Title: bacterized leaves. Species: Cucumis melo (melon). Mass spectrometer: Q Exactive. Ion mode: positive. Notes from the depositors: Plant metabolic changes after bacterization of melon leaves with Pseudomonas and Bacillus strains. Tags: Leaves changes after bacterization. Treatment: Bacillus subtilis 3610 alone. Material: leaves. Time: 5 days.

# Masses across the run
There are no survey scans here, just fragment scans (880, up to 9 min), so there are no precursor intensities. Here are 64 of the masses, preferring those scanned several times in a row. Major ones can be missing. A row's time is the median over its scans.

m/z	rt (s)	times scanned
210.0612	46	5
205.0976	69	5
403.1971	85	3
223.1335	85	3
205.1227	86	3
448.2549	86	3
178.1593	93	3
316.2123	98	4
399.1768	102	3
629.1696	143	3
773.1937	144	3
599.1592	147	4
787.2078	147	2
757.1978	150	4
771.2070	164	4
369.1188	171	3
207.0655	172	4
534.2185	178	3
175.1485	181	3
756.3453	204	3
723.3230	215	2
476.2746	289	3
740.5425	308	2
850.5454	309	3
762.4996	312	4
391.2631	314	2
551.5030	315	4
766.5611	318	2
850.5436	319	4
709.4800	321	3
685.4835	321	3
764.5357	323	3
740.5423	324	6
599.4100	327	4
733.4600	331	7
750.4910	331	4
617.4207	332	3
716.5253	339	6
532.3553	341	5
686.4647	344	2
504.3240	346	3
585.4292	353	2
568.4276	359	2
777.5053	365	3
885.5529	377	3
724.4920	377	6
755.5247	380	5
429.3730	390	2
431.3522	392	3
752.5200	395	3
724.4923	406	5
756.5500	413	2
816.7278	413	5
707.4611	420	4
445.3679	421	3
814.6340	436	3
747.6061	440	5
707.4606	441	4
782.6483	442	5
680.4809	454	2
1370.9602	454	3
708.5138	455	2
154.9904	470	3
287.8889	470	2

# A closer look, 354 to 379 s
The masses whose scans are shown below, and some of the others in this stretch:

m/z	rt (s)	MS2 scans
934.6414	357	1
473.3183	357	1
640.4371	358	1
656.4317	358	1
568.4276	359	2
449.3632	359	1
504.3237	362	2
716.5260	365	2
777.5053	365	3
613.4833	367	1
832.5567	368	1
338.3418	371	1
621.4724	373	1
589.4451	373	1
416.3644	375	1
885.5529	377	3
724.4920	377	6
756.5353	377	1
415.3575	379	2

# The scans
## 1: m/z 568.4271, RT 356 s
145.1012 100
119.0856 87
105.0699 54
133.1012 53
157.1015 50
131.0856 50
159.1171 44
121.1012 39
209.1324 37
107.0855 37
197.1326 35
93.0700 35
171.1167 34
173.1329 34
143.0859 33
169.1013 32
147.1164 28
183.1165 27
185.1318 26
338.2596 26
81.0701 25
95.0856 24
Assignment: Ranked ion formulas (unconfirmed): C38H54N3O+ 0.15. Small ions: 173.1329 C13H17+, 171.1167 C13H15+, 169.1013 C13H13+, 159.1171 C12H15+, 157.1015 C12H13+, 147.1164 C11H15+, 145.1012 C11H13+, 143.0859 C11H11+, 133.1012 C10H13+, 131.0856 C10H11+, 121.1012 C9H13+, 119.0856 C9H11+, 107.0855 C8H11+, 105.0699 C8H9+, 95.0856 C7H11+, 93.0700 C7H9+, 81.0701 C6H9+.

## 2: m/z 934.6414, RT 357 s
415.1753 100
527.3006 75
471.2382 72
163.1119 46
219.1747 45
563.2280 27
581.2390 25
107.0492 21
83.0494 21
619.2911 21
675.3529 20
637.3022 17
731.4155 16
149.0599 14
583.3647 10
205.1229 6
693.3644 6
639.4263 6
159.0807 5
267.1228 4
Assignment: [M+NH4]+ of C56H84O10, probably CC(C)(C)c1cc(CCC(=O)OCC(CO)(COC(=O)CCc2cc(C(C)(C)C)c(O)c(C(C)(C)C)c2)COC(=O)CCc2cc(C(C)(C)C)c(O)c(C(C)(C)C)c2)cc(C(C)(C)C)c1O. Estimated probability 0.75.
Peaks: 693.3644: C40H53O10+; 639.4263: C39H59O7+; 637.3022: C36H45O10+; 583.3647: C35H51O7+; 581.2390: C32H37O10+; 527.3006: C31H43O7+; 471.2382: C27H35O7+; 415.1753: C23H27O7+; 267.1228: C14H19O5+; 219.1747: C15H23O+ from *Cc1cc(C(C)(C)C)c(O)c(C(C)(C)C)c1; 205.1229: C13H17O2+; 163.1119: C11H15O+; 159.0807: C11H11O+; 149.0599: C9H9O2+; 107.0492: C7H7O+ hydroxybenzyl; 83.0494: C5H7O+
Possible structures for C56H84O10 [M+NH4]+ (probability): CC(C)(C)c1cc(CCC(=O)OCC(CO)(COC(=O)CCc2cc(C(C)(C)C)c(O)c(C(C)(C)C)c2)COC(=O)CCc2cc(C(C)(C)C)c(O)c(C(C)(C)C)c2)cc(C(C)(C)C)c1O, p=75%; other, p=25%

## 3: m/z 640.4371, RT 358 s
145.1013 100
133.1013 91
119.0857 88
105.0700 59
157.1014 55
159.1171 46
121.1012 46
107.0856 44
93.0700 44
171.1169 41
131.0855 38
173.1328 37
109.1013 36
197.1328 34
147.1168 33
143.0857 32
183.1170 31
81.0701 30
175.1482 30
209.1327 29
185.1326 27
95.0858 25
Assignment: Ion formula probably C42H58NO4+. Estimated probability 0.72.
Peaks: 209.1327: C16H17+; 197.1328: C15H17+; 185.1326: C14H17+; 183.1170: C14H15+; 175.1482: C13H19+; 173.1328: C13H17+; 171.1169: C13H15+; 159.1171: C12H15+; 157.1014: C12H13+; 147.1168: C11H15+; 145.1013: C11H13+; 143.0857: C11H11+; 133.1013: C10H13+; 131.0855: C10H11+; 121.1012: C9H13+; 119.0857: C9H11+; 109.1013: C8H13+; 107.0856: C8H11+; 105.0700: C8H9+; 95.0858: C7H11+; 93.0700: C7H9+; 81.0701: C6H9+

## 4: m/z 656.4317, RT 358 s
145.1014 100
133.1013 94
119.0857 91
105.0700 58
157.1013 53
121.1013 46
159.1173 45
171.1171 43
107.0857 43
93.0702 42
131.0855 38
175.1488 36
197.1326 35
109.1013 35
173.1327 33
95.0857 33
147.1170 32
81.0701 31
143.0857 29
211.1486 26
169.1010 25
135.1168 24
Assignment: Ranked ion formulas (unconfirmed): C42H58NO5+ 0.39. Small ions: 173.1327 C13H17+, 171.1171 C13H15+, 169.1010 C13H13+, 159.1173 C12H15+, 157.1013 C12H13+, 147.1170 C11H15+, 145.1014 C11H13+, 143.0857 C11H11+, 135.1168 C10H15+, 133.1013 C10H13+, 131.0855 C10H11+, 121.1013 C9H13+, 119.0857 C9H11+, 109.1013 C8H13+, 107.0857 C8H11+, 105.0700 C8H9+, 95.0857 C7H11+, 93.0702 C7H9+, 81.0701 C6H9+.

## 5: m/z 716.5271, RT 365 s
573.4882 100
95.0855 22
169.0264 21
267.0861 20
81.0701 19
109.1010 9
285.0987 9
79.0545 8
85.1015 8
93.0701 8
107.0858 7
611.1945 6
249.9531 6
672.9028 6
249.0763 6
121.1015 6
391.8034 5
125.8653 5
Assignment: C39H75NO8P+; most likely C39H71O8P as [M+NH4]+. No structure assigned. A better scan would help confirm this. Estimated probability 0.89.
Peaks: 573.4882: C37H65O4+; 249.0763: C13H13O5+; 169.0264: C4H10O5P+; 121.1015: C9H13+; 109.1010: C8H13+; 107.0858: C8H11+; 95.0855: C7H11+; 93.0701: C7H9+; 85.1015: C6H13+; 81.0701: C6H9+; 79.0545: C6H7+

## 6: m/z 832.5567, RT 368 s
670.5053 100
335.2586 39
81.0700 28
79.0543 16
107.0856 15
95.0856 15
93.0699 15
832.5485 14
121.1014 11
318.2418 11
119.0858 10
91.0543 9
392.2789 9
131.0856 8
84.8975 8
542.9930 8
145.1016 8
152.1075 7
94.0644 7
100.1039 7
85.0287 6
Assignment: Precursor loses C6H10O5 to 670.5053. Small ions: 152.1075 C9H14NO+, 145.1016 C11H13+, 131.0856 C10H11+, 121.1014 C9H13+, 119.0858 C9H11+, 107.0856 C8H11+, 95.0856 C7H11+, 94.0644 C6H8N+, 93.0699 C7H9+, 91.0543 C7H7+, 85.0287 C4H5O2+, 81.0700 C6H9+, 79.0543 C6H7+.

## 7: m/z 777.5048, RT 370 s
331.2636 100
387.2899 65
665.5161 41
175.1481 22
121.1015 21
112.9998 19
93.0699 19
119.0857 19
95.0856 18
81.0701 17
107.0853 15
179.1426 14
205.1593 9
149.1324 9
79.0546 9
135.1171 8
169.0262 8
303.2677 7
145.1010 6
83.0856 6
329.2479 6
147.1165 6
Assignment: Small ions: 149.1324 C11H17+, 147.1165 C11H15+, 145.1010 C11H13+, 135.1171 C10H15+, 121.1015 C9H13+, 119.0857 C9H11+, 107.0853 C8H11+, 95.0856 C7H11+, 93.0699 C7H9+, 83.0856 C6H11+, 81.0701 C6H9+, 79.0546 C6H7+.

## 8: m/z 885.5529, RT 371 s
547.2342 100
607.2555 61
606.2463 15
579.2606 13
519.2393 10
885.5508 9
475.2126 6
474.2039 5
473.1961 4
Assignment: Tentatively Pheophytin-b, C=Cc1c(C)c2cc3nc(c4c5[nH]c(cc6nc(cc1[nH]2)C(C=O)=C6CC)c(C)c5C(=O)C4C(=O)OC)C(CCC(=O)OCC=C(C)CCCC(C)CCCC(C)CCCC(C)C)C3C or a related isomer (C55H72N4O6, [M+H]+). Estimated probability 0.66. Likely class: Tetrapyrroles and derivatives.
Peaks: 885.5508: C55H73N4O6+ precursor; 607.2555: C35H35N4O6+; 606.2463: C35H34N4O6+•; 579.2606: C34H35N4O5+; 547.2342: C33H31N4O4+; 519.2393: C32H31N4O3+; 474.2039: C27H28N3O5+

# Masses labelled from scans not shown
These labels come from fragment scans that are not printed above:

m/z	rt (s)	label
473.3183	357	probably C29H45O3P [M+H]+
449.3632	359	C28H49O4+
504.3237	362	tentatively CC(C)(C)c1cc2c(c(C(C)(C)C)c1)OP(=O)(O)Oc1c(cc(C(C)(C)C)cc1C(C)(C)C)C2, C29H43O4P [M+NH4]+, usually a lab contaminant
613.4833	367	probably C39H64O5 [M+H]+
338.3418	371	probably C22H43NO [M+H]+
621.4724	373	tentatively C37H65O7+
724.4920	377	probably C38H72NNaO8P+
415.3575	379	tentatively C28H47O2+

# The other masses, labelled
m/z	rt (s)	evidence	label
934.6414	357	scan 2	likely CC(C)(C)c1cc(CCC(=O)OCC(CO)(COC(=O)CCc2cc(C(C)(C)C)c(O)c(C(C)(C)C)c2)COC(=O)CCc2cc(C(C)(C)C)c(O)c(C(C)(C)C)c2)cc(C(C)(C)C)c1O, C56H84O10 [M+NH4]+, usually a lab contaminant
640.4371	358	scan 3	tentatively C42H58NO4+
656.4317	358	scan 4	unknown
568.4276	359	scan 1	unknown
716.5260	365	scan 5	probably C39H71O8P [M+NH4]+
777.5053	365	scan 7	unknown
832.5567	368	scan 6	unknown
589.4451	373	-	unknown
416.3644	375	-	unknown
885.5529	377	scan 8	tentatively Pheophytin-b or an isomer, C55H72N4O6 [M+H]+
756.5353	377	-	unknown